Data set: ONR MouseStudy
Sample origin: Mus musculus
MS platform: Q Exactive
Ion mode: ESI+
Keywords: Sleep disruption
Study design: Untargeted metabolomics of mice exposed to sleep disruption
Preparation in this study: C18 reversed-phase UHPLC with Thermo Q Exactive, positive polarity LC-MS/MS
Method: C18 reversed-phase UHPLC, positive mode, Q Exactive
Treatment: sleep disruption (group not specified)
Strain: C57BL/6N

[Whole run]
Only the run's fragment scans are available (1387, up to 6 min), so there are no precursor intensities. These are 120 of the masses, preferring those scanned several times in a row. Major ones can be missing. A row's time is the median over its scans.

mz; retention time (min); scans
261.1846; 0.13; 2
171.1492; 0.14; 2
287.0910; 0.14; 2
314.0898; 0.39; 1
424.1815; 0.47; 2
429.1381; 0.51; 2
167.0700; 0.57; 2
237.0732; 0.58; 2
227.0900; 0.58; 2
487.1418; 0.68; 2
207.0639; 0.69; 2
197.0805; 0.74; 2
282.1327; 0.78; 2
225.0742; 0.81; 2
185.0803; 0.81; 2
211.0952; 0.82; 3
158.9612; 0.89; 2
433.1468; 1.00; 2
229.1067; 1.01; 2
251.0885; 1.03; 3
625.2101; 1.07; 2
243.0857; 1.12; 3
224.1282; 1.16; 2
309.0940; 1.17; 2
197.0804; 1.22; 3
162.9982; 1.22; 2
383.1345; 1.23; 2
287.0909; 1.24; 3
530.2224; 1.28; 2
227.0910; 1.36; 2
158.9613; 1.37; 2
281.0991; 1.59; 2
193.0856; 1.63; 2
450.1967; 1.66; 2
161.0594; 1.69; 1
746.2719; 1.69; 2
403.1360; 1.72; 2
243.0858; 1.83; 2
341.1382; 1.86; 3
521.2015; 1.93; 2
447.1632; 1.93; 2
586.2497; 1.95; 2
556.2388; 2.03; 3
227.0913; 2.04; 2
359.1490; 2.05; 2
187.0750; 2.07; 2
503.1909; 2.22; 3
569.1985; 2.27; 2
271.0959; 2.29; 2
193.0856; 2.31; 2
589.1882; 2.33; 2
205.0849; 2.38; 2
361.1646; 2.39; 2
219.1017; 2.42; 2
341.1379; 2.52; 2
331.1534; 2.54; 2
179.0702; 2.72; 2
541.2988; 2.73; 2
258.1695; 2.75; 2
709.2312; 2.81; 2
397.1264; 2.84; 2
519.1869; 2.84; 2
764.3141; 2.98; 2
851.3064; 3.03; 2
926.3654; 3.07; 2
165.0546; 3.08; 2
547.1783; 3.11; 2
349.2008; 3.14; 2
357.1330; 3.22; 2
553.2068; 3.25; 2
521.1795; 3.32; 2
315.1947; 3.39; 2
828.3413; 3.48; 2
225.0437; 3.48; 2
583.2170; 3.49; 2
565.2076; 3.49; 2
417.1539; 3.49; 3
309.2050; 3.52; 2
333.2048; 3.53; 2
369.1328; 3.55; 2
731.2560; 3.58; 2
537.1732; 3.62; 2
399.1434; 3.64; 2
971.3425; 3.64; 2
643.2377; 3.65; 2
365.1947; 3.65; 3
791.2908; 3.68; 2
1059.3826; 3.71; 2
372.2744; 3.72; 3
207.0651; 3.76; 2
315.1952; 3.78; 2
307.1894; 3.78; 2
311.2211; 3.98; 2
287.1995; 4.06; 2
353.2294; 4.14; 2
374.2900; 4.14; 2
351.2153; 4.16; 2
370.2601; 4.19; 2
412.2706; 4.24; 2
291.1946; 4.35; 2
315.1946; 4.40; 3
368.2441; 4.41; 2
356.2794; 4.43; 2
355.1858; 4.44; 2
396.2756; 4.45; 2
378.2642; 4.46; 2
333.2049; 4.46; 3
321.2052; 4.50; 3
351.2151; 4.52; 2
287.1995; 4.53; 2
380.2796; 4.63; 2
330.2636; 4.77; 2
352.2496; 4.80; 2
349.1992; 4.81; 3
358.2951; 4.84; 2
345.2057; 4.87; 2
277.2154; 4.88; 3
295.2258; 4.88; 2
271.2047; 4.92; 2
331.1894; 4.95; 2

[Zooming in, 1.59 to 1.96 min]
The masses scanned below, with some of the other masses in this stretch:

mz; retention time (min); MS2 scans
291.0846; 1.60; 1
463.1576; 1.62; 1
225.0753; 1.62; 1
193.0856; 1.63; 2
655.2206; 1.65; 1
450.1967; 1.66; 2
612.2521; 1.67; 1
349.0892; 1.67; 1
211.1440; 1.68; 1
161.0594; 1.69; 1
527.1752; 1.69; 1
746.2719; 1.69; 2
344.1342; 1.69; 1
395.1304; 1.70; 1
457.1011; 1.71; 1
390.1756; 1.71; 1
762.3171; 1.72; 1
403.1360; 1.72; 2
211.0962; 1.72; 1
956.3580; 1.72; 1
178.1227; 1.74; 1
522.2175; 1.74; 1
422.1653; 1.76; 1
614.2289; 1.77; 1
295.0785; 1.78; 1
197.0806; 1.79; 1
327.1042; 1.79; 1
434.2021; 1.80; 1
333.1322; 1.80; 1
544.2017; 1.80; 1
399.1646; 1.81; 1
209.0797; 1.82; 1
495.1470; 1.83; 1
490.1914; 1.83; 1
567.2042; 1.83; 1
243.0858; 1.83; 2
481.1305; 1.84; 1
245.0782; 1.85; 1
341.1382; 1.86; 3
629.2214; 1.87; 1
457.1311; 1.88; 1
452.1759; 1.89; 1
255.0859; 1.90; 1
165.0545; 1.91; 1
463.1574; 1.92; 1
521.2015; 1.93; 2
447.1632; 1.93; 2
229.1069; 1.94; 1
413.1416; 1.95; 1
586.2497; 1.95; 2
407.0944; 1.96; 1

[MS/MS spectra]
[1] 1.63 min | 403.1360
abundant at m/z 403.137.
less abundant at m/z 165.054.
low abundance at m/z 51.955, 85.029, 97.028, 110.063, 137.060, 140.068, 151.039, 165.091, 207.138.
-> Tentative composition C19H24NaO8+. A better scan would help confirm this. Estimated probability 0.76.
Fragment ions: 403.137 C19H24NaO8+ precursor; 207.138 C13H19O2+ (C6H5NaO6 lost); 165.091 C10H13O2+; 165.054 C9H9O3+; 151.039 C8H7O3+; 97.028 C5H5O2+; 85.029 C4H5O2+

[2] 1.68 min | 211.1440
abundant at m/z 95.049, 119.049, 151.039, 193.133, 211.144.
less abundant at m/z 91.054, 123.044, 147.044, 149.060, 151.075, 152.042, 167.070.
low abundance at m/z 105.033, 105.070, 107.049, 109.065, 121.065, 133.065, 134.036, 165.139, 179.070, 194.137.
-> Ion C11H19N2O2+, likely [M+H]+ of C11H18N2O2; structure open. Estimated probability 0.99.
Fragment ions: 211.144 C11H19N2O2+ precursor; 193.133 C11H17N2O+ (H2O lost); 165.139 C10H17N2+ (CH2O2 lost); 151.075 C9H11O2+ (C2H8N2 lost); 133.065 C9H9O+; 123.044 C7H7O2+ (C4H12N2 lost); 121.065 C8H9O+ (C3H10N2O lost); 119.049 C8H7O+; 109.065 C7H9O+ (C4H10N2O lost); 107.049 C7H7O+ (C4H12N2O lost); 105.070 C8H9+ (C3H10N2O2 lost); 105.033 C7H5O+; 95.049 C6H7O+ (C5H12N2O lost); 91.054 C7H7+ (C4H12N2O2 lost)
Candidates for C11H18N2O2 [M+H]+, with the chance of each: 0.26 8-(1H-imidazol-5-yl)octanoic acid, O=C(O)CCCCCCCc1cnc[nH]1; 0.74 other

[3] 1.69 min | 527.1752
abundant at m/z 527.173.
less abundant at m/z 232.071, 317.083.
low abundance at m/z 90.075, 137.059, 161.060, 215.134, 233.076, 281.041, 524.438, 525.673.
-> Ion C22H32NaO13+, likely [M+Na]+ of C22H32O13; structure open. Estimated probability 0.93. Class: Organooxygen compounds.
Fragment ions: 527.173 C22H32NaO13+ precursor; 317.083 C11H18NaO9+; 232.071 C11H13NaO4+•; 161.060 C10H9O2+
Candidates for C22H32O13 [M+Na]+, with the chance of each: 0.18 COc1cc(C=CCO)cc(OC)c1OC1OC(CO)C(O)C(O)C1OC1OCC(O)(CO)C1O; 0.16 Tinosinen, COc1cc(C=CCO)cc(OC)c1OC1OC(CO)C(O)C(OC2OCC(O)(CO)C2O)C1O; 0.04 COc1cc(C=CCO)cc(OC)c1OC1OC(CO)C(O)C(OC2OCC(O)(OC)C2O)C1O; 0.62 other

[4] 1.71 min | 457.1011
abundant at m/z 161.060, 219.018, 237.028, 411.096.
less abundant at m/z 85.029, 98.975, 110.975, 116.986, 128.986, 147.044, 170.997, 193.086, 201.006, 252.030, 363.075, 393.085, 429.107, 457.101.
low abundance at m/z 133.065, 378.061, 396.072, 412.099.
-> Reads as calcium adduct ion (CaC18H25O11+). Estimated probability 0.60.

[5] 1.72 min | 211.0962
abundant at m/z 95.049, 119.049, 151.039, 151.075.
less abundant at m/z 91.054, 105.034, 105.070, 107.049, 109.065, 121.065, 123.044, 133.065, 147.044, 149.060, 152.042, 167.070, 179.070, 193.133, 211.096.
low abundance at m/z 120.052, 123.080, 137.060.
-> Ion formula C11H15O4+; adduct and structure open. Estimated probability 1.00.
Fragment ions: 211.096 C11H15O4+ precursor; 179.070 C10H11O3+ (CH4O lost); 167.070 C9H11O3+ (C2H4O lost); 151.075 C9H11O2+ (C2H4O2 lost); 151.039 C8H7O3+ (C3H8O lost); 149.060 C9H9O2+ (C2H6O2 lost); 147.044 C9H7O2+; 133.065 C9H9O+ (C2H6O3 lost); 123.080 C8H11O+ (C3H4O3 lost); 123.044 C7H7O2+ (C4H8O2 lost); 121.065 C8H9O+ (C3H6O3 lost); 119.049 C8H7O+ (C3H8O3 lost); 109.065 C7H9O+ (C4H6O3 lost); 107.049 C7H7O+ (C4H8O3 lost); 105.070 C8H9+ (C3H6O4 lost); 105.034 C7H5O+ (C4H10O3 lost); 95.049 C6H7O+ (C5H8O3 lost); 91.054 C7H7+ (C4H8O4 lost)

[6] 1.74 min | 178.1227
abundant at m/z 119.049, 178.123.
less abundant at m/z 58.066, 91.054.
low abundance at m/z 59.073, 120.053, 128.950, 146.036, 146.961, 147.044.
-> Ion formula C11H16NO+; adduct and structure open. Estimated probability 1.00. Class: Benzene and substituted derivatives.
Fragment ions: 178.123 C11H16NO+ precursor; 119.049 C8H7O+ (C3H9N lost); 91.054 C7H7+ (C4H9NO lost); 58.066 C3H8N+ (C8H8O lost)
Candidates for C11H16NO [M]+, with the chance of each: 0.34 (3-formylphenyl)methyl-trimethylazanium, C[N+](C)(C)Cc1cccc(C=O)c1; 0.27 (2-formylphenyl)methyl-trimethylazanium, C[N+](C)(C)Cc1ccccc1C=O; 0.16 trimethyl(phenacyl)azanium, C[N+](C)(C)CC(=O)c1ccccc1; 0.04 (4-formylphenyl)methyl-trimethylazanium, C[N+](C)(C)Cc1ccc(C=O)cc1; 0.19 other

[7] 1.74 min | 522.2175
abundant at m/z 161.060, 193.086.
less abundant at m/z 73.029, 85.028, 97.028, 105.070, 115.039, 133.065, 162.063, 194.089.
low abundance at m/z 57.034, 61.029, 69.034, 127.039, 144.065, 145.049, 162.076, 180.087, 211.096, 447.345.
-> Ion C22H36NO13+, likely [M+NH4]+ of C22H32O13; structure open. Estimated probability 0.96. Class: Organooxygen compounds.
Fragment ions: 211.096 C11H15O4+; 193.086 C11H13O3+; 161.060 C10H9O2+; 145.049 C6H9O4+; 133.065 C9H9O+; 127.039 C6H7O3+; 115.039 C5H7O3+; 105.070 C8H9+; 97.028 C5H5O2+; 85.028 C4H5O2+; 73.029 C3H5O2+; 69.034 C4H5O+; 57.034 C3H5O+
Candidates for C22H32O13 [M+NH4]+, with the chance of each: 0.28 Tinosinen, COc1cc(C=CCO)cc(OC)c1OC1OC(CO)C(O)C(OC2OCC(O)(CO)C2O)C1O; 0.19 COc1cc(C=CCO)cc(OC)c1OC1OC(CO)C(O)C(O)C1OC1OCC(O)(CO)C1O; 0.05 COc1cc(C=CCO)cc(OC2OC(CO)C(O)C(O)C2OC2OCC(O)(CO)C2O)c1OC; 0.05 COc1cc(C=CCO)cc(OC)c1OC1OCC(O)(COC2OC(CO)C(O)C(O)C2O)C1O; 0.05 COc1cc(C=CCO)cc(OC)c1OC1OC(COC2OCC(O)(CO)C2O)C(O)C(O)C1O; 0.38 other

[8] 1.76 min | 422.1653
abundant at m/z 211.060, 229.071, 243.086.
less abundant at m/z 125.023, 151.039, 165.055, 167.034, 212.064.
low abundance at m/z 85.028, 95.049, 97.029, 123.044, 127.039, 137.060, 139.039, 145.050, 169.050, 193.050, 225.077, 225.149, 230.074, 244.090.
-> Ion C17H28NO11+, likely [M+NH4]+ of C17H24O11; structure open. Estimated probability 1.00.
Fragment ions: 243.086 C11H15O6+ (C6H13NO5 lost); 229.071 C10H13O6+ (C7H15NO5 lost); 211.060 C10H11O5+; 193.050 C10H9O4+; 169.050 C8H9O4+; 167.034 C8H7O4+; 165.055 C9H9O3+; 151.039 C8H7O3+; 139.039 C7H7O3+; 125.023 C6H5O3+; 123.044 C7H7O2+; 95.049 C6H7O+; 85.028 C4H5O2+
Candidates for C17H24O11 [M+NH4]+, with the chance of each: 0.39 Kingiside, COC(=O)C1=COC(OC2OC(CO)C(O)C(O)C2O)C2C(C)OC(=O)CC12; 0.09 COC(=O)C1=COC(OC2OC(CO)C(O)C(O)C2O)C(C2CO2)C1CC=O; 0.52 other

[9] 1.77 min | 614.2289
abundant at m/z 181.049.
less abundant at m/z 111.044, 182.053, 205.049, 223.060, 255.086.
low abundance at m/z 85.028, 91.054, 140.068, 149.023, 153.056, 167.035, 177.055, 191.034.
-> Ion C24H40NO17+, likely [M+NH4]+ of C24H36O17; structure open. Estimated probability 0.99. Class: Prenol lipids.
Fragment ions: 255.086 C12H15O6+; 223.060 C11H11O5+; 205.049 C11H9O4+; 191.034 C10H7O4+; 181.049 C9H9O4+; 177.055 C10H9O3+; 149.023 C8H5O3+; 111.044 C6H7O2+

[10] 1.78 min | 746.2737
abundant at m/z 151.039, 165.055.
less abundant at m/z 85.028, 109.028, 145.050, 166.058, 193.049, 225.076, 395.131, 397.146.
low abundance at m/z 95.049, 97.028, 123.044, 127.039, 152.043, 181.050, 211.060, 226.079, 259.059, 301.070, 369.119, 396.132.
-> Ion C29H48NO21+, likely [M+NH4]+ of C29H44O21; structure open. Estimated probability 0.95. Class: Prenol lipids.
Fragment ions: 225.076 C11H13O5+; 193.049 C10H9O4+; 165.055 C9H9O3+; 151.039 C8H7O3+; 145.050 C6H9O4+; 109.028 C6H5O2+; 97.028 C5H5O2+; 85.028 C4H5O2+

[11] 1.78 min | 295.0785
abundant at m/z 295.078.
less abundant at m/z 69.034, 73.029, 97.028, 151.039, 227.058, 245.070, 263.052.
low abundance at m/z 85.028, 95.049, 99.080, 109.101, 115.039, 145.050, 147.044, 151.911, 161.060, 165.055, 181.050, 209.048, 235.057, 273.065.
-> Ion C12H16NaO7+, likely [M+Na]+ of C12H16O7; structure open. Estimated probability 0.94.
Fragment ions: 295.078 C12H16NaO7+ precursor; 263.052 C11H12NaO6+ (CH4O lost); 235.057 C10H12NaO5+ (C2H4O2 lost); 181.050 C9H9O4+ (C3H7NaO3 lost); 165.055 C9H9O3+ (C3H7NaO4 lost); 161.060 C10H9O2+; 151.039 C8H7O3+ (C4H9NaO4 lost); 147.044 C9H7O2+; 145.050 C6H9O4+ (C6H7NaO3 lost); 115.039 C5H7O3+ (C7H9NaO4 lost); 109.101 C8H13+ (C4H3NaO7 lost); 99.080 C6H11O+ (C6H5NaO6 lost); 97.028 C5H5O2+ (C7H11NaO5 lost); 95.049 C6H7O+; 85.028 C4H5O2+; 73.029 C3H5O2+; 69.034 C4H5O+

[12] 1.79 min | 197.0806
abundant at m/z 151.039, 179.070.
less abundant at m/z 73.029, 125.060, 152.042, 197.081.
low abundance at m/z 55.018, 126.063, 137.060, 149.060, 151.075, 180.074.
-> Tentatively beta-Hydroxypropiovanillone, COc1cc(C(=O)CCO)ccc1O (C10H12O4, [M+H]+). Estimated probability 0.57. Class: Organooxygen compounds.
Fragment ions: 197.081 C10H13O4+ precursor; 179.070 C10H11O3+ (H2O lost); 151.075 C9H11O2+ (CH2O2 lost); 151.039 C8H7O3+ (C2H6O lost); 125.060 C7H9O2+ (C3H4O2 lost); 73.029 C3H5O2+ (C7H8O2 lost)
Candidates for C10H12O4 [M+H]+, with the chance of each: 0.57 beta-Hydroxypropiovanillone, COc1cc(C(=O)CCO)ccc1O; 0.03 3-hydroxy-1-(3-hydroxy-4-methoxyphenyl)propan-1-one, COc1ccc(C(=O)CCO)cc1O; 0.40 other

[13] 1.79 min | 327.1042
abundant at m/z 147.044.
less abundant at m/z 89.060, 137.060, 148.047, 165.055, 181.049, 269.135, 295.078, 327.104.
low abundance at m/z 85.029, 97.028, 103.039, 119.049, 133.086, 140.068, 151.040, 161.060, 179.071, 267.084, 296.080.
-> Tentative composition C13H20NaO8+. Another ion of the same compound would help confirm this. Estimated probability 0.54.
Fragment ions: 327.104 C13H20NaO8+ precursor; 295.078 C12H16NaO7+ (CH4O lost); 181.049 C9H9O4+; 165.055 C9H9O3+; 161.060 C10H9O2+; 151.040 C8H7O3+; 147.044 C9H7O2+; 89.060 C4H9O2+

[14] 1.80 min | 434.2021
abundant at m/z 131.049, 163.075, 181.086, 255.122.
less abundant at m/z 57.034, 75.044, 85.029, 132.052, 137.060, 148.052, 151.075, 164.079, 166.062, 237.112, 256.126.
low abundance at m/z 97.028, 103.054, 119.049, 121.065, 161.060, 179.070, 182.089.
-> [M+NH4]+ of C19H28O10; a weak lead is COc1cc(C=CCO)ccc1OC(CO)COC1OC(CO)C(O)C(O)C1O or something close to it. Estimated probability 0.52.
Fragment ions: 255.122 C13H19O5+ (C6H13NO5 lost); 237.112 C13H17O4+ (C6H15NO6 lost); 181.086 C10H13O3+; 179.070 C10H11O3+; 166.062 C9H10O3+•; 163.075 C10H11O2+; 161.060 C10H9O2+; 151.075 C9H11O2+; 131.049 C9H7O+; 119.049 C8H7O+; 103.054 C8H7+; 97.028 C5H5O2+; 85.029 C4H5O2+; 75.044 C3H7O2+; 57.034 C3H5O+
Candidates for C19H28O10 [M+NH4]+, with the chance of each: 0.28 COc1cc(C=CCO)ccc1OC(CO)COC1OC(CO)C(O)C(O)C1O; 0.13 COc1cc(C=CCOC(CO)COC2OC(CO)C(O)C(O)C2O)ccc1O; 0.59 other

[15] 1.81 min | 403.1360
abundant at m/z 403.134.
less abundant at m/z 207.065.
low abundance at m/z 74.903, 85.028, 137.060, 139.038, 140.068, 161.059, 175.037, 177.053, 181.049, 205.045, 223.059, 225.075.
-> Tentative composition C19H24NaO8+. Estimated probability 0.80.
Fragment ions: 403.134 C19H24NaO8+ precursor; 225.075 C11H13O5+ (C8H11NaO3 lost); 207.065 C11H11O4+ (C8H13NaO4 lost); 181.049 C9H9O4+; 177.053 C8H10NaO3+; 175.037 C8H8NaO3+; 161.059 C10H9O2+; 139.038 C7H7O3+; 85.028 C4H5O2+

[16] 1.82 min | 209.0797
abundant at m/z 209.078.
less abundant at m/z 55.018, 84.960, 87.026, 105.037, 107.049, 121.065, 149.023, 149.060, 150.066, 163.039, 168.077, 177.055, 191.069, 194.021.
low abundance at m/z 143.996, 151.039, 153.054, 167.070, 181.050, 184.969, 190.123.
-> Losses from the precursor: H2O to 191.069, CH4O to 177.055, C2H6O to 163.039, C2H4O2 to 149.060. Small ions: 168.077 C7H10N3O2+, 107.049 C7H7O+, 55.018 C3H3O+.

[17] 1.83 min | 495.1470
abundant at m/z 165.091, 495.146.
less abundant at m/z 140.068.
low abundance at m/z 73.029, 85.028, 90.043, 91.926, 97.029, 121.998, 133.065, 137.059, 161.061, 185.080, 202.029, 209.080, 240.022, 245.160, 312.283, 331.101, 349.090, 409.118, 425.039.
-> Ion C21H28NaO12+, likely [M+Na]+ of C21H28O12; structure open. A better scan would help confirm this. Estimated probability 0.89.
Fragment ions: 495.146 C21H28NaO12+ precursor; 349.090 C15H18NaO8+ (C6H10O4 lost); 209.080 C11H13O4+; 185.080 C9H13O4+; 165.091 C10H13O2+; 161.061 C10H9O2+; 133.065 C9H9O+; 97.029 C5H5O2+; 85.028 C4H5O2+; 73.029 C3H5O2+
Candidates for C21H28O12 [M+Na]+, with the chance of each: 0.25 CC1OC(OCC2OC(OC(=O)C=Cc3ccc(O)cc3)C(O)C(O)C2O)C(O)C(O)C1O; 0.75 other

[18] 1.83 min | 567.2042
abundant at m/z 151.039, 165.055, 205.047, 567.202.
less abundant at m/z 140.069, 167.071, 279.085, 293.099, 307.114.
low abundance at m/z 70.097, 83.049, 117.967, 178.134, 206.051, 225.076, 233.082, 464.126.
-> Small ions: 167.071 C9H11O3+, 83.049 C5H7O+.

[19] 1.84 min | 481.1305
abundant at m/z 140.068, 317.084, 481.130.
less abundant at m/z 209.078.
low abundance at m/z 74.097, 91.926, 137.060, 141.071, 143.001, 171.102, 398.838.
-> Tentative composition C20H26NaO12+. Another ion of the same compound would help confirm this. Much of the strong signal is not assigned to this ion.

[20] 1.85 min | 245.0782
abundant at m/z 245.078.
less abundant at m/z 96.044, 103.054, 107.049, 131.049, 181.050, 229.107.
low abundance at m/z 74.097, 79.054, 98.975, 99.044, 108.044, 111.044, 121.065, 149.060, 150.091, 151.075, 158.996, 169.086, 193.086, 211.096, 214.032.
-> Tentative composition C12H14NaO4+. Estimated probability 0.68.
Fragment ions: 245.078 C12H14NaO4+ precursor; 193.086 C11H13O3+ (CHNaO lost); 181.050 C9H9O4+ (C3H5Na lost); 169.086 C9H13O3+ (C3HNaO lost); 151.075 C9H11O2+ (C3H3NaO2 lost); 149.060 C9H9O2+ (C3H5NaO2 lost); 131.049 C9H7O+ (C3H7NaO3 lost); 121.065 C8H9O+ (C4H5NaO3 lost); 111.044 C6H7O2+ (C6H7NaO2 lost); 107.049 C7H7O+ (C5H7NaO3 lost); 103.054 C8H7+ (C4H7NaO4 lost); 99.044 C5H7O2+ (C7H7NaO2 lost); 79.054 C6H7+ (C6H7NaO4 lost)
Candidates for C12H14O4 [M+Na]+, with the chance of each: 0.10 Dillapiole, C=CCc1cc2c(c(OC)c1OC)OCO2; 0.90 other

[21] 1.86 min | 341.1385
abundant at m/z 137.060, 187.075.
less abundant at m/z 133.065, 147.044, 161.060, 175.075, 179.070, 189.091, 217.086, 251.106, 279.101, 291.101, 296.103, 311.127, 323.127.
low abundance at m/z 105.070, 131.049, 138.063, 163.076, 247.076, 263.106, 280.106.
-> Ion formula C20H21O5+; adduct and structure open. Estimated probability 1.00.
Fragment ions: 323.127 C20H19O4+ (H2O lost); 311.127 C19H19O4+ (CH2O lost); 291.101 C19H15O3+; 279.101 C18H15O3+ (C2H6O2 lost); 263.106 C18H15O2+ (C2H6O3 lost); 251.106 C17H15O2+ (C3H6O3 lost); 247.076 C17H11O2+; 217.086 C13H13O3+ (C7H8O2 lost); 189.091 C12H13O2+ (C8H8O3 lost); 187.075 C12H11O2+ (C8H10O3 lost); 179.070 C10H11O3+ (C10H10O2 lost); 175.075 C11H11O2+ (C9H10O3 lost); 163.076 C10H11O2+ (C10H10O3 lost); 161.060 C10H9O2+ (C10H12O3 lost); 147.044 C9H7O2+ (C11H14O3 lost); 133.065 C9H9O+; 131.049 C9H7O+; 105.070 C8H9+

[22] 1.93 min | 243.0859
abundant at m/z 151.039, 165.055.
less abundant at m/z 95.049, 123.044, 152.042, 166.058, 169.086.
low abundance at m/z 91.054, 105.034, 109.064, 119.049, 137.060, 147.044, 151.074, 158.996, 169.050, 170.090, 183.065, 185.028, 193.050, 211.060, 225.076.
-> Ion C11H15O6+, likely [M+H]+ of C11H14O6; structure open. Estimated probability 0.99.
Fragment ions: 211.060 C10H11O5+ (CH4O lost); 193.050 C10H9O4+; 183.065 C9H11O4+ (C2H4O2 lost); 169.086 C9H13O3+ (C2H2O3 lost); 165.055 C9H9O3+ (C2H6O3 lost); 151.039 C8H7O3+ (C3H8O3 lost); 123.044 C7H7O2+ (C4H8O4 lost); 95.049 C6H7O+ (C5H8O5 lost)

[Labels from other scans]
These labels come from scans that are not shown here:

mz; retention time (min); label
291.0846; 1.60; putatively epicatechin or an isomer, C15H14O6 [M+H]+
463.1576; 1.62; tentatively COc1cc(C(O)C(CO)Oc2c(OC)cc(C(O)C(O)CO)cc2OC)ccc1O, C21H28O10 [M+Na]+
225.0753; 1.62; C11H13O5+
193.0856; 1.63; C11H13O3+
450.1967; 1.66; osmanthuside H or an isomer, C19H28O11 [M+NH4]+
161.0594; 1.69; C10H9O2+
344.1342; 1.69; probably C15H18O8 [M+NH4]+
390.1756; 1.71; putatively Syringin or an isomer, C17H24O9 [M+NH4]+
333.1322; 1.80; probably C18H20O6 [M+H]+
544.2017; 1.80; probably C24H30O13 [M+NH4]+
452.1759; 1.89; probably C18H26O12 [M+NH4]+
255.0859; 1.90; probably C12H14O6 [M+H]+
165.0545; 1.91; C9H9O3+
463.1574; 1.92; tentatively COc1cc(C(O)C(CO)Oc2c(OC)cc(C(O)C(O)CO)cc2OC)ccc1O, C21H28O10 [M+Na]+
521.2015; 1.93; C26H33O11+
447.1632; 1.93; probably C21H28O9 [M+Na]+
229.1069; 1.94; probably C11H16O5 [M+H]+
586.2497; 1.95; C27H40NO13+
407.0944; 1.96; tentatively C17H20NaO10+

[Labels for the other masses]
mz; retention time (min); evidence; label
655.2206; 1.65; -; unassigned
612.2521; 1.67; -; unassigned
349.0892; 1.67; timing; probably [M+Na]+ of the molecule that gives 344.1342 (C15H18O8)
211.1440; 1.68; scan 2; probably C11H18N2O2 [M+H]+
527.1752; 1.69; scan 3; probably C22H32O13 [M+Na]+
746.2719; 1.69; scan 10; probably C29H44O21 [M+NH4]+
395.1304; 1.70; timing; probably [M+Na]+ of the molecule that gives 390.1756 (putatively Syringin or an isomer)
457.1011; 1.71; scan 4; probably a calcium adduct ion
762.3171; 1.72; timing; probably [2M+NH4]+ of the molecule that gives 390.1756 (putatively Syringin or an isomer)
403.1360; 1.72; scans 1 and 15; tentatively C19H24NaO8+
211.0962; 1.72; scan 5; C11H15O4+
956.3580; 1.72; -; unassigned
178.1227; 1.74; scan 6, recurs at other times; C11H16NO+ (perhaps background, or a peak's tail)
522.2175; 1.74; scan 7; probably C22H32O13 [M+NH4]+
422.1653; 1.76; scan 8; probably C17H24O11 [M+NH4]+
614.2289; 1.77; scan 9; probably C24H36O17 [M+NH4]+
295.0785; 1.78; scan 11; probably C12H16O7 [M+Na]+
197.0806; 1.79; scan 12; tentatively beta-Hydroxypropiovanillone, C10H12O4 [M+H]+
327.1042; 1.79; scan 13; tentatively C13H20NaO8+
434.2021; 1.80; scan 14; tentatively COc1cc(C=CCO)ccc1OC(CO)COC1OC(CO)C(O)C(O)C1O or an isomer, C19H28O10 [M+NH4]+
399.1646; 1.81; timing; probably [M+H-H2O]+ of the molecule that gives 434.2021 (tentatively COc1cc(C=CCO)ccc1OC(CO)COC1OC(CO)C(O)C(O)C1O or an isomer)
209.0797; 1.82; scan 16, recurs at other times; unassigned (perhaps background, or a peak's tail)
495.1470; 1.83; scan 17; probably C21H28O12 [M+Na]+
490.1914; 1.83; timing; probably [M+NH4]+ of the molecule that gives 495.1470 (C21H28O12)
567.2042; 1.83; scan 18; unassigned
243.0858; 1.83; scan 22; probably C11H14O6 [M+H]+
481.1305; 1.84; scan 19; tentatively C20H26NaO12+ (the spectrum may be mixed)
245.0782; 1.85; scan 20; tentatively C12H14NaO4+
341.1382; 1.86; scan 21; C20H21O5+
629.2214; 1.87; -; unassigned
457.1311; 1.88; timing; probably [M+Na]+ of the molecule that gives 452.1759 (C18H26O12)
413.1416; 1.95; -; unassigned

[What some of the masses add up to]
- At 1.69 min, 2 masses probably come from one molecule, C15H18O8: 344.1342 [M+NH4]+ and 349.0892 [M+Na]+.
- At 1.71 min, 3 masses probably come from one molecule, putatively Syringin or an isomer (C17H24O9): 390.1756 [M+NH4]+, 395.1304 [M+Na]+ and 762.3171 [2M+NH4]+.
- At 1.80 min, 2 masses probably come from one molecule, tentatively COc1cc(C=CCO)ccc1OC(CO)COC1OC(CO)C(O)C(O)C1O or an isomer (C19H28O10): 434.2021 [M+NH4]+ and 399.1646 [M+H-H2O]+.
- At 1.83 min, 2 masses probably come from one molecule, C21H28O12: 495.1470 [M+Na]+ and 490.1914 [M+NH4]+.
- At 1.89 min, 2 masses probably come from one molecule, C18H26O12: 452.1759 [M+NH4]+ and 457.1311 [M+Na]+.